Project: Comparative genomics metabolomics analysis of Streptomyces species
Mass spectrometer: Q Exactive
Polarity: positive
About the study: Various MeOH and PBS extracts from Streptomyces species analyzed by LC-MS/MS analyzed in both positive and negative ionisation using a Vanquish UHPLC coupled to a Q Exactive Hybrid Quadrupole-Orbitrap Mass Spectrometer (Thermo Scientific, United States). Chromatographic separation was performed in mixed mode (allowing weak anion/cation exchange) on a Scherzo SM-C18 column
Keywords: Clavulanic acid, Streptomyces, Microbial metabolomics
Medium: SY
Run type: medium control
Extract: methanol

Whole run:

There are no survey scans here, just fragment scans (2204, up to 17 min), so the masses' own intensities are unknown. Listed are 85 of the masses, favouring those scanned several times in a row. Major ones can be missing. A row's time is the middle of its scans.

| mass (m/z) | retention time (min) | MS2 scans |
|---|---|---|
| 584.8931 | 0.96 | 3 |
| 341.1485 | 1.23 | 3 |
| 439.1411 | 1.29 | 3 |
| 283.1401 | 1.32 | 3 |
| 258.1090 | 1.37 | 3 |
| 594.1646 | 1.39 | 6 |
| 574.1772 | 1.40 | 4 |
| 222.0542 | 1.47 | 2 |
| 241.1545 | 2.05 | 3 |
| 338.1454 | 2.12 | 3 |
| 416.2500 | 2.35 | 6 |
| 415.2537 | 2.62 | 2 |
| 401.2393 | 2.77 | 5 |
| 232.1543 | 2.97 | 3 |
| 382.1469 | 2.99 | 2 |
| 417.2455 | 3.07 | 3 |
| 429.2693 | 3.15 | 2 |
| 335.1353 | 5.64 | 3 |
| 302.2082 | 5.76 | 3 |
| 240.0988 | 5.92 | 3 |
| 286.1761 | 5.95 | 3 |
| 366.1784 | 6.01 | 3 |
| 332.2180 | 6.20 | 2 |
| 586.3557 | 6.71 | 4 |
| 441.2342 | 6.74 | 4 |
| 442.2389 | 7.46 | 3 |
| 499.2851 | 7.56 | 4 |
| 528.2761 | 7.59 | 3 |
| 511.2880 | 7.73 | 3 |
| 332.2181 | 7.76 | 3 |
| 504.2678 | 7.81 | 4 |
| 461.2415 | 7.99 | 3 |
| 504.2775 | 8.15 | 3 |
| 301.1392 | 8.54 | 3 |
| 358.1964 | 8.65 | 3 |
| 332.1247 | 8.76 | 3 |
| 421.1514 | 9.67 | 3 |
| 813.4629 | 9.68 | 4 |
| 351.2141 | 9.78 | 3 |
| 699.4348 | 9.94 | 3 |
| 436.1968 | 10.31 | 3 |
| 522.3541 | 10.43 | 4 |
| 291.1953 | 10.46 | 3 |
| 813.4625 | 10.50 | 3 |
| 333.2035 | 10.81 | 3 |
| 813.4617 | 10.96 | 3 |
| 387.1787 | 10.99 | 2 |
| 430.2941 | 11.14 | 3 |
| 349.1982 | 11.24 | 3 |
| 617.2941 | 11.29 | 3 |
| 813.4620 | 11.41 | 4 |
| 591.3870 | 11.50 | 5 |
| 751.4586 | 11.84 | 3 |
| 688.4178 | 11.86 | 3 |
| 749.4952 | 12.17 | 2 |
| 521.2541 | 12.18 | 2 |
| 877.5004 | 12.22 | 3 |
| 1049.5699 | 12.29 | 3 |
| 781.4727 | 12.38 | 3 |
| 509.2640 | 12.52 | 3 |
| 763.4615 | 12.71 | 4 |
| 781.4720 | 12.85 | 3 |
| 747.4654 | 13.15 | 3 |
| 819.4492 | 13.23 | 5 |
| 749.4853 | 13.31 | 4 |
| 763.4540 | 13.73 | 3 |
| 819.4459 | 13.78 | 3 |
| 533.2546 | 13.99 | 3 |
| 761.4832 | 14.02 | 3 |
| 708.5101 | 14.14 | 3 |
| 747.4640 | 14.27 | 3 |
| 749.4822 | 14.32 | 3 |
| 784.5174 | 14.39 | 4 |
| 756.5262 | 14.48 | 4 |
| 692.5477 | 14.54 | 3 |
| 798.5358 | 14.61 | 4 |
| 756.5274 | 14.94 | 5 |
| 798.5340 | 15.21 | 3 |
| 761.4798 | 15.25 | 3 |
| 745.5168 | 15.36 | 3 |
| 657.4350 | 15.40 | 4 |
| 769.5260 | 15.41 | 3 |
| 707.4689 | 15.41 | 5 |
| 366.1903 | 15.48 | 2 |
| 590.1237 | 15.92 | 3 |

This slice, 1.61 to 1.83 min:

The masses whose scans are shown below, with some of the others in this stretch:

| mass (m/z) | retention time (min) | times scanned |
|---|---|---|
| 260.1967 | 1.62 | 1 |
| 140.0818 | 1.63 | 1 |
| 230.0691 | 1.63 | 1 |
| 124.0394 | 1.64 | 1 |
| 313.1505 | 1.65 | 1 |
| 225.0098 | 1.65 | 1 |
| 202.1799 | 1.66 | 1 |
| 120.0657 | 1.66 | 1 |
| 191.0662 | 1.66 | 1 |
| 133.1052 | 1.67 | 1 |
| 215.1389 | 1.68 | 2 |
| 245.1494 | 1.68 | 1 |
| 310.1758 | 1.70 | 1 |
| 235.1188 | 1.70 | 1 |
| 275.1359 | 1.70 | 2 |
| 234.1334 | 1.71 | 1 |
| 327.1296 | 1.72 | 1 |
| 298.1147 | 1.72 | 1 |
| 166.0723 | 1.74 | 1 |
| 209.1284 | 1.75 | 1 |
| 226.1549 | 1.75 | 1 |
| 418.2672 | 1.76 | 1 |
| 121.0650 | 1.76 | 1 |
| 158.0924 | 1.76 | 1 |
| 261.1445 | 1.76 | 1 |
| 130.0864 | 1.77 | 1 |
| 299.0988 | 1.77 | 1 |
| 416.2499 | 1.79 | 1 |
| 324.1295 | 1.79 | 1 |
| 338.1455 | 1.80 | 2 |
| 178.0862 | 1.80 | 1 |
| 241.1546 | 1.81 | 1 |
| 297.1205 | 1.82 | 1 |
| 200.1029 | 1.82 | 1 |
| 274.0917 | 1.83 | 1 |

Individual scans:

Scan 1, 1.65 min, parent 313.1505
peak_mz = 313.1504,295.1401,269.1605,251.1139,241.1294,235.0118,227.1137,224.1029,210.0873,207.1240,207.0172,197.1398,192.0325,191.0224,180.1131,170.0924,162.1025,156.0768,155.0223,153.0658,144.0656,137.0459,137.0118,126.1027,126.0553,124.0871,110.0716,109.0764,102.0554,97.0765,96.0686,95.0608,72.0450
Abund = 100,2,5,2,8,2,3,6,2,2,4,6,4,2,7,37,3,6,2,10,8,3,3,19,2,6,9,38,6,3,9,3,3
Likely formula C13H20N4O5 ([M+H]+, ion C13H21N4O5+). Confidence 0.97. Class: Peptidomimetics.
Assigned peaks:
  313.1504: C13H21N4O5+ precursor
  295.1401: C13H19N4O4+ (H2O lost)
  269.1605: C12H21N4O3+ (CO2 lost)
  251.1139: C11H15N4O3+ (C2H6O2 lost)
  241.1294: C10H17N4O3+ (C3H4O2 lost)
  227.1137: C9H15N4O3+ (C4H6O2 lost)
  224.1029: C10H14N3O3+ (C3H7NO2 lost)
  210.0873: C9H12N3O3+ (C4H9NO2 lost)
  197.1398: C9H17N4O+ (C4H4O4 lost)
  180.1131: C9H14N3O+ (C4H7NO4 lost)
  170.0924: C7H12N3O2+ (C6H9NO3 lost)
  162.1025: C9H12N3+ (C4H9NO5 lost)
  156.0768: C6H10N3O2+ (C7H11NO3 lost)
  153.0658: C7H9N2O2+ (C6H12N2O3 lost)
  144.0656: C6H10NO3+ (C7H11N3O2 lost)
  137.0459: C5H5N4O+ (C8H16O4 lost)
  126.1027: C6H12N3+ (C7H9NO5 lost)
  126.0553: C6H8NO2+ (C7H13N3O3 lost)
  124.0871: C6H10N3+ (C7H11NO5 lost)
  110.0716: C5H8N3+
  109.0764: C6H9N2+
  102.0554: C4H8NO2+
  97.0765: C5H9N2+
  95.0608: C5H7N2+
  72.0450: C3H6NO+
Candidates for C13H20N4O5 [M+H]+, with the chance of each:
  CC(O)C(=O)NCCC(=O)NC(Cc1cncn1C)C(=O)O (in silico), p=0.15
  CC(NCCC(=O)NC(Cc1cncn1C)C(=O)O)C(=O)O, p=0.04
  none of these, p=0.81

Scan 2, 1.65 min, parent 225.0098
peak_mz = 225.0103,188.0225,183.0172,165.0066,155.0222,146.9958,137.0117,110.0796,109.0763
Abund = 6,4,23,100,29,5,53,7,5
Best ion formula, uncertain: C7H10KN2O2S+. Confidence 0.85.
Assigned peaks:
  225.0103: C7H10KN2O2S+ precursor
  165.0066: C5H6KN2O2+ (C2H4S lost)
  155.0222: C4H8KN2O2+ (C3H2S lost)
  146.9958: C5H4KN2O+ (C2H6OS lost)
  137.0117: C4H6KN2O+ (C3H4OS lost)
  109.0763: C6H9N2+ (CHKO2S lost)

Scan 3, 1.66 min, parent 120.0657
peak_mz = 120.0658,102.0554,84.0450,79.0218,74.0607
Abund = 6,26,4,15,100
Likely formula C4H9NO3 ([M+H]+, ion C4H10NO3+). Confidence 0.99. Class: Carboxylic acids and derivatives.
Assigned peaks:
  120.0658: C4H10NO3+ precursor
  102.0554: C4H8NO2+ (H2O lost)
  84.0450: C4H6NO+ (2 H2O lost)
  74.0607: C3H8NO+ (CH2O2 lost)
Candidates for C4H9NO3 [M+H]+, with the chance of each:
  threonine, CC(O)C(N)C(=O)O, p=0.16
  none of these, p=0.84

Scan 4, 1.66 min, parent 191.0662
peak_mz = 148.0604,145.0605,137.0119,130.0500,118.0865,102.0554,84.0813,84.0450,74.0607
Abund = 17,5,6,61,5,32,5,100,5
Likely formula C6H10N2O5 ([M+H]+, ion C6H11N2O5+). Confidence 0.96. Class: Carboxylic acids and derivatives.
Assigned peaks:
  148.0604: C5H10NO4+ (HNCO lost)
  145.0605: C5H9N2O3+ (CH2O2 lost)
  130.0500: C5H8NO3+ (CH3NO2 lost)
  102.0554: C4H8NO2+ (C2H3NO3 lost)
  84.0813: C5H10N+ (CHNO5 lost)
  84.0450: C4H6NO+ (C2H5NO4 lost)
  74.0607: C3H8NO+ (C3H3NO4 lost)
Candidates for C6H10N2O5 [M+H]+, with the chance of each:
  N-carbamyl-glutamine, NC(=O)NC(CCC(=O)O)C(=O)O, p=0.42
  2-amino-5-carbamoyloxy-5-oxopentanoic acid, NC(=O)OC(=O)CCC(N)C(=O)O, p=0.04
  none of these, p=0.54

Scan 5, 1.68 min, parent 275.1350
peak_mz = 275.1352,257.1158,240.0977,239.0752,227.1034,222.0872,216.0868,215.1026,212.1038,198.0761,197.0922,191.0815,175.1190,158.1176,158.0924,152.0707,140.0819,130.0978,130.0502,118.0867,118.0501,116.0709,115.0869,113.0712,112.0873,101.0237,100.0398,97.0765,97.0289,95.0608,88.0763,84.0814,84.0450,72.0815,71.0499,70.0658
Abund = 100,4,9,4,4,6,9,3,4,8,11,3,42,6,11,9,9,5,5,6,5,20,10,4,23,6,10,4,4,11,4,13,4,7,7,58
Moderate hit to 5-carbamimidamido-2-(3-carboxypropanoylamino)pentanoic acid, N=C(N)NCCCC(NC(=O)CCC(=O)O)C(=O)O; C10H18N4O5 as [M+H]+. The formula is firmer than the structure. (Organic acids and derivatives / Carboxylic acids and derivatives).
Assigned peaks:
  275.1352: C10H19N4O5+ precursor
  240.0977: C10H14N3O4+ (H2O + NH3 lost)
  222.0872: C10H12N3O3+ (2 H2O + NH3 lost)
  216.0868: C9H14NO5+ (CH5N3 lost)
  215.1026: C9H15N2O4+ (CH4N2O lost)
  212.1038: C9H14N3O3+ (CH5NO2 lost)
  198.0761: C9H12NO4+ (CH7N3O lost)
  197.0922: C9H13N2O3+ (CH6N2O2 lost)
  175.1190: C6H15N4O2+ (C4H4O3 lost)
  158.0924: C6H12N3O2+ (C4H7NO3 lost)
  140.0819: C6H10N3O+ (C4H9NO4 lost)
  116.0709: C5H10NO2+ (C5H9N3O3 lost)
  112.0873: C5H10N3+ (C5H9NO5 lost)
  95.0608: C5H7N2+ (C5H12N2O5 lost)
  70.0658: C4H8N+

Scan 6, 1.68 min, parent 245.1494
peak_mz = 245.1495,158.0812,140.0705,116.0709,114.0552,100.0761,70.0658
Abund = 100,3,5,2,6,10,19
Likely formula C11H21N2O4 ([M]+, ion C11H21N2O4+). Confidence 0.92. Class: Carboxylic acids and derivatives.
Assigned peaks:
  245.1495: C11H21N2O4+ precursor
  158.0812: C7H12NO3+ (C4H9NO lost)
  140.0705: C7H10NO2+ (C4H11NO2 lost)
  116.0709: C5H10NO2+ (C6H11NO2 lost)
  114.0552: C5H8NO2+ (C6H13NO2 lost)
  100.0761: C5H10NO+ (C6H11NO3 lost)
  70.0658: C4H8N+ (C7H13NO4 lost)
Candidates for C11H21N2O4 [M]+, with the chance of each:
  C[N+](C)(C)C(CO)C(=O)N1CCCC1C(=O)O (in silico), p=0.18
  none of these, p=0.82

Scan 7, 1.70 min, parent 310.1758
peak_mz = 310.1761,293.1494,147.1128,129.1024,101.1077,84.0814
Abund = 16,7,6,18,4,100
[M+H]+ of C15H23N3O4; a weak lead is H-Lys-Tyr-OH, NCCCCC(N)C(=O)NC(Cc1ccc(O)cc1)C(=O)O or something close to it. Confidence 0.58. Class: Carboxylic acids and derivatives.
Assigned peaks:
  310.1761: C15H24N3O4+ precursor
  293.1494: C15H21N2O4+ (NH3 lost)
  147.1128: C6H15N2O2+ (C9H9NO2 lost)
  129.1024: C6H13N2O+ (C9H11NO3 lost)
  101.1077: C5H13N2+
  84.0814: C5H10N+

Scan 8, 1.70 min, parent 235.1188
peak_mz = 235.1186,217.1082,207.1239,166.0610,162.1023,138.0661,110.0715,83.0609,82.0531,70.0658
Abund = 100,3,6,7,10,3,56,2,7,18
Composition C11H15N4O2+; not identified further. Confidence 1.00. Class: Carboxylic acids and derivatives.
Assigned peaks:
  235.1186: C11H15N4O2+ precursor
  217.1082: C11H13N4O+ (H2O lost)
  207.1239: C10H15N4O+ (CO lost)
  166.0610: C7H8N3O2+ (C4H7N lost)
  162.1023: C9H12N3+ (C2H3NO2 lost)
  138.0661: C6H8N3O+ (C5H7NO lost)
  110.0715: C5H8N3+ (C6H7NO2 lost)
  83.0609: C4H7N2+ (C7H8N2O2 lost)
  70.0658: C4H8N+ (C7H7N3O2 lost)

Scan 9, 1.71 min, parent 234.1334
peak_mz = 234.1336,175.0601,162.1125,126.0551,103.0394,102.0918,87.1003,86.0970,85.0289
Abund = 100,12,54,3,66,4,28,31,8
Composition C10H20NO5+; not identified further. Confidence 0.99.
Assigned peaks:
  234.1336: C10H20NO5+ precursor
  175.0601: C7H11O5+ (C3H9N lost)
  162.1125: C7H16NO3+ (C3H4O2 lost)
  126.0551: C6H8NO2+
  103.0394: C4H7O3+ (C6H13NO2 lost)
  102.0918: C5H12NO+ (C5H8O4 lost)
  86.0970: C5H12N+ (C5H8O5 lost)
  85.0289: C4H5O2+ (C6H15NO3 lost)

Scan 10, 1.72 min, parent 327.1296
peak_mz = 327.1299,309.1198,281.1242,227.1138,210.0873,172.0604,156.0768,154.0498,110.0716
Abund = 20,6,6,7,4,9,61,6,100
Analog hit: N-Acetylhistidine | CC(=O)NC(Cc1cnc[nH]1)C(=O)O | [M+H]+ | delta +129.0426 | +C5H7NO3. That gives C13H18N4O6 ([M+H]+). The scaffold is a hypothesis.
Assigned peaks:
  327.1299: C13H19N4O6+ precursor
  309.1198: C13H17N4O5+ (H2O lost)
  281.1242: C12H17N4O4+ (CH2O2 lost)
  210.0873: C9H12N3O3+ (C4H7NO3 lost)
  172.0604: C7H10NO4+ (C6H9N3O2 lost)
  156.0768: C6H10N3O2+ (C7H9NO4 lost)
  110.0716: C5H8N3+

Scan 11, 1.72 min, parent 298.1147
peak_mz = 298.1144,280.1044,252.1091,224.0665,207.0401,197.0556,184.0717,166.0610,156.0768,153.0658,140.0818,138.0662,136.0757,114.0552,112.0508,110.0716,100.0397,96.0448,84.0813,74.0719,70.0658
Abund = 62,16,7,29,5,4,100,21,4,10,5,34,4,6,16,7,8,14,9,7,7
Level 4: C11H16N5O5+.
Assigned peaks:
  298.1144: C11H16N5O5+ precursor
  280.1044: C11H14N5O4+ (H2O lost)
  252.1091: C10H14N5O3+ (CH2O2 lost)
  224.0665: C9H10N3O4+ (C2H6N2O lost)
  207.0401: C9H7N2O4+ (C2H9N3O lost)
  197.0556: C8H9N2O4+ (C3H7N3O lost)
  184.0717: C7H10N3O3+ (C4H6N2O2 lost)
  166.0610: C7H8N3O2+ (C4H8N2O3 lost)
  156.0768: C6H10N3O2+ (C5H6N2O3 lost)
  153.0658: C7H9N2O2+ (C4H7N3O3 lost)
  140.0818: C6H10N3O+ (C5H6N2O4 lost)
  138.0662: C6H8N3O+ (C5H8N2O4 lost)
  136.0757: C8H10NO+ (C3H6N4O4 lost)
  114.0552: C5H8NO2+ (C6H8N4O3 lost)
  112.0508: C4H6N3O+ (C7H10N2O4 lost)
  110.0716: C5H8N3+ (C6H8N2O5 lost)
  100.0397: C4H6NO2+ (C7H10N4O3 lost)
  96.0448: C5H6NO+
  84.0813: C5H10N+
  70.0658: C4H8N+

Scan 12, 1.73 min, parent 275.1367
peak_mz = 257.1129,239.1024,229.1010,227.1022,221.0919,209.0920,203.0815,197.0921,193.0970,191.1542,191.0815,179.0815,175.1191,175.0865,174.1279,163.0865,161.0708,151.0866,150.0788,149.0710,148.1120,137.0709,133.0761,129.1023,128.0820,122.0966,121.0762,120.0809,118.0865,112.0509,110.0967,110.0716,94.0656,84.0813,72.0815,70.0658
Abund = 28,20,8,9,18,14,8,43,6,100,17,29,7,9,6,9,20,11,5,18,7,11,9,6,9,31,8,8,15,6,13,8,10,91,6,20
Small ions: 174.1279 C12H16N+, 151.0866 C8H11N2O+, 148.1120 C10H14N+, 137.0709 C7H9N2O+, 133.0761 C8H9N2+, 129.1023 C6H13N2O+, 128.0820 C5H10N3O+, 122.0966 C8H12N+, 121.0762 C7H9N2+, 120.0809 C8H10N+, 118.0865 C5H12NO2+, 112.0509 C4H6N3O+, 110.0967 C7H12N+, 110.0716 C5H8N3+, 94.0656 C6H8N+, 84.0813 C5H10N+, 72.0815 C4H10N+, 70.0658 C4H8N+. No confident formula. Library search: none.

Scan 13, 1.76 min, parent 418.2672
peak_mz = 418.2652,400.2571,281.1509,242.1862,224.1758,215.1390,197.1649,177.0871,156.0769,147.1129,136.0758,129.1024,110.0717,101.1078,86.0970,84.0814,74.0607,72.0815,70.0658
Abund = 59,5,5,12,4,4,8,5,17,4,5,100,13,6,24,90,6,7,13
Likely formula C18H35N5O6 ([M+H]+, ion C18H36N5O6+). Confidence 0.98. Class: Polypeptides.
Assigned peaks:
  418.2652: C18H36N5O6+ precursor
  400.2571: C18H34N5O5+ (H2O lost)
  242.1862: C12H24N3O2+ (C6H12N2O4 lost)
  224.1758: C12H22N3O+ (C6H14N2O5 lost)
  215.1390: C10H19N2O3+
  197.1649: C11H21N2O+
  177.0871: C6H13N2O4+
  156.0769: C6H10N3O2+
  147.1129: C6H15N2O2+
  136.0758: C8H10NO+
  129.1024: C6H13N2O+
  110.0717: C5H8N3+
  101.1078: C5H13N2+
  86.0970: C5H12N+
  84.0814: C5H10N+
  74.0607: C3H8NO+
  72.0815: C4H10N+
  70.0658: C4H8N+

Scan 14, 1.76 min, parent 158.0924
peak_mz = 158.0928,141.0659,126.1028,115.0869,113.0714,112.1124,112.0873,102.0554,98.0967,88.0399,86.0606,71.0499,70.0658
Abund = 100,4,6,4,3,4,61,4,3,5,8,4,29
Likely formula C6H11N3O2 ([M+H]+, ion C6H12N3O2+). Confidence 0.95. Class: Carboxylic acids and derivatives.
Assigned peaks:
  158.0928: C6H12N3O2+ precursor
  141.0659: C6H9N2O2+ (NH3 lost)
  115.0869: C5H11N2O+ (HNCO lost)
  113.0714: C5H9N2O+ (CH3NO lost)
  112.0873: C5H10N3+ (CH2O2 lost)
  102.0554: C4H8NO2+ (C2H4N2 lost)
  88.0399: C3H6NO2+ (C3H6N2 lost)
  86.0606: C4H8NO+ (C2H4N2O lost)
  71.0499: C4H7O+ (C2H5N3O lost)
  70.0658: C4H8N+ (C2H4N2O2 lost)
Candidates for C6H11N3O2 [M+H]+, with the chance of each:
  2-amino-5-(cyanoamino)pentanoic acid, N#CNCCCC(N)C(=O)O, p=0.25
  NC1=NCCCC(C(=O)O)N1, p=0.23
  2-amino-2-(propyliminomethylimino)acetic acid, CCCN=CN=C(N)C(=O)O, p=0.04
  none of these, p=0.48

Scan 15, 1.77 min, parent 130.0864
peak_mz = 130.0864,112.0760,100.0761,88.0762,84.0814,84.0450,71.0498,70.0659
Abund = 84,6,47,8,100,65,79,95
Tentatively 4-Acetamidobutanal, CC(=O)NCCCC=O (C6H11NO2, [M+H]+). Confidence 0.52.
Assigned peaks:
  130.0864: C6H12NO2+ precursor
  112.0760: C6H10NO+ (H2O lost)
  100.0761: C5H10NO+ (CH2O lost)
  88.0762: C4H10NO+ (C2H2O lost)
  84.0814: C5H10N+ (CH2O2 lost)
  84.0450: C4H6NO+ (C2H6O lost)
  71.0498: C4H7O+ (C2H5NO lost)
  70.0659: C4H8N+ (C2H4O2 lost)
Candidates for C6H11NO2 [M+H]+, with the chance of each:
  4-Acetamidobutanal, CC(=O)NCCCC=O, p=0.52
  none of these, p=0.48

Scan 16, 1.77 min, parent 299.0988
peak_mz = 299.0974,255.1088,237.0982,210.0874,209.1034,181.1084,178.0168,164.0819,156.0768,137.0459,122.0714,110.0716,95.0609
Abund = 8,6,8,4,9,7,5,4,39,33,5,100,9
Likely formula C11H14N4O6 ([M+H]+, ion C11H15N4O6+). Confidence 0.93. Class: Peptidomimetics.
Assigned peaks:
  299.0974: C11H15N4O6+ precursor
  255.1088: C10H15N4O4+ (CO2 lost)
  237.0982: C10H13N4O3+ (CH2O3 lost)
  210.0874: C9H12N3O3+ (C2H3NO3 lost)
  209.1034: C9H13N4O2+ (C2H2O4 lost)
  181.1084: C8H13N4O+ (C3H2O5 lost)
  164.0819: C8H10N3O+ (C3H5NO5 lost)
  156.0768: C6H10N3O2+ (C5H5NO4 lost)
  137.0459: C5H5N4O+ (C6H10O5 lost)
  122.0714: C6H8N3+ (C5H7NO6 lost)
  110.0716: C5H8N3+ (C6H7NO6 lost)
  95.0609: C5H7N2+
Candidates for C11H14N4O6 [M+H]+, with the chance of each:
  O=C(CCNC(=O)C(=O)O)NC(Cc1cnc[nH]1)C(=O)O (in silico), p=0.21
  none of these, p=0.79

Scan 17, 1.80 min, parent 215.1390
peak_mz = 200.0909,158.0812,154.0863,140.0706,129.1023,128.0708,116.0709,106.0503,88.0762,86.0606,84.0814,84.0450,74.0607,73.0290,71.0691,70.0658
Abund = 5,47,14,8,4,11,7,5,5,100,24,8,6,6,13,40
Likely formula C10H18N2O3 ([M+H]+, ion C10H19N2O3+). This scan alone may not settle the call. Confidence 0.84.
Assigned peaks:
  158.0812: C7H12NO3+ (C3H7N lost)
  154.0863: C8H12NO2+ (C2H7NO lost)
  140.0706: C7H10NO2+ (C3H9NO lost)
  129.1023: C6H13N2O+ (C4H6O2 lost)
  128.0708: C6H10NO2+ (C4H9NO lost)
  116.0709: C5H10NO2+ (C5H9NO lost)
  106.0503: C3H8NO3+ (C7H11N lost)
  88.0762: C4H10NO+ (C6H9NO2 lost)
  86.0606: C4H8NO+ (C6H11NO2 lost)
  84.0814: C5H10N+ (C5H9NO3 lost)
  84.0450: C4H6NO+ (C6H13NO2 lost)
  74.0607: C3H8NO+ (C7H11NO2 lost)
  73.0290: C3H5O2+ (C7H14N2O lost)
  70.0658: C4H8N+ (C6H11NO3 lost)
Candidates for C10H18N2O3 [M+H]+, with the chance of each:
  4-[[(2R)-piperidine-2-carbonyl]amino]butanoic acid, O=C(O)CCCNC(=O)C1CCCCN1, p=0.19
  H-Pro-Val-OH, CC(C)C(NC(=O)C1CCCN1)C(=O)O, p=0.05
  none of these, p=0.76

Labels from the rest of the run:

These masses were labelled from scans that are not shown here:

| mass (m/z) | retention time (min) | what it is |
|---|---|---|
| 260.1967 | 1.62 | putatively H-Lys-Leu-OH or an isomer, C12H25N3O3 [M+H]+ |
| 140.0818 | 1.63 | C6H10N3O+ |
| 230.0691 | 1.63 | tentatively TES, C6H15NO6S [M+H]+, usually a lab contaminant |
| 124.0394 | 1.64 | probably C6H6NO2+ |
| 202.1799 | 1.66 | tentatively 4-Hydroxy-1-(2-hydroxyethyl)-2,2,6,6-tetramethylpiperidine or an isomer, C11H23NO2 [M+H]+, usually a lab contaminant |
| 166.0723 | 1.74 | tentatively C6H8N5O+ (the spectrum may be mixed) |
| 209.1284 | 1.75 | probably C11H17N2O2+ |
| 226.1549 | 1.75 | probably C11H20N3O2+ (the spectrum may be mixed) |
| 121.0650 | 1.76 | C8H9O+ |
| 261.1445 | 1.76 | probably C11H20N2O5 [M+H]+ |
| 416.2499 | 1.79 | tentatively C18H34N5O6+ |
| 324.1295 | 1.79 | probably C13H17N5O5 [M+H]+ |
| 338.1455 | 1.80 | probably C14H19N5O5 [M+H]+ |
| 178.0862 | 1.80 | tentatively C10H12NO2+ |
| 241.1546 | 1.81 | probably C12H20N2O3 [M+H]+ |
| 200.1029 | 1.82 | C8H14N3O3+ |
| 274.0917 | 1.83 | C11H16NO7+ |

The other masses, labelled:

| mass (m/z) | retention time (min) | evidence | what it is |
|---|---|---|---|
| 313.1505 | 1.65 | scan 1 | probably C13H20N4O5 [M+H]+ |
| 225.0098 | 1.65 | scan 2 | tentatively C7H10KN2O2S+ |
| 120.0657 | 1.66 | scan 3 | probably C4H9NO3 [M+H]+ |
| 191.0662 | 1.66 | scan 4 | probably C6H10N2O5 [M+H]+ |
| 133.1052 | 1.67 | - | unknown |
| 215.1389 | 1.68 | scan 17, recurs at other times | probably C10H18N2O3 [M+H]+ (perhaps background, or a peak's tail) |
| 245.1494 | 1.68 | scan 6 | probably C11H21N2O4 [M]+ |
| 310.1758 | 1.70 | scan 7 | tentatively H-Lys-Tyr-OH or an isomer, C15H23N3O4 [M+H]+ |
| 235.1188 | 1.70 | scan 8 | C11H15N4O2+ |
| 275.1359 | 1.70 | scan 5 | tentatively 5-carbamimidamido-2-(3-carboxypropanoylamino)pentanoic acid or an isomer, C10H18N4O5 [M+H]+ |
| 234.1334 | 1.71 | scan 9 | C10H20NO5+ |
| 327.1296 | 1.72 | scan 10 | probably C13H18N4O6 [M+H]+ |
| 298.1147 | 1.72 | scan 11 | C11H16N5O5+ |
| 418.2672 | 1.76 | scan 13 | probably C18H35N5O6 [M+H]+ |
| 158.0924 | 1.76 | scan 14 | probably C6H11N3O2 [M+H]+ |
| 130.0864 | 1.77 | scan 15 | tentatively 4-Acetamidobutanal, C6H11NO2 [M+H]+ |
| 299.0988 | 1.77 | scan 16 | probably C11H14N4O6 [M+H]+ |
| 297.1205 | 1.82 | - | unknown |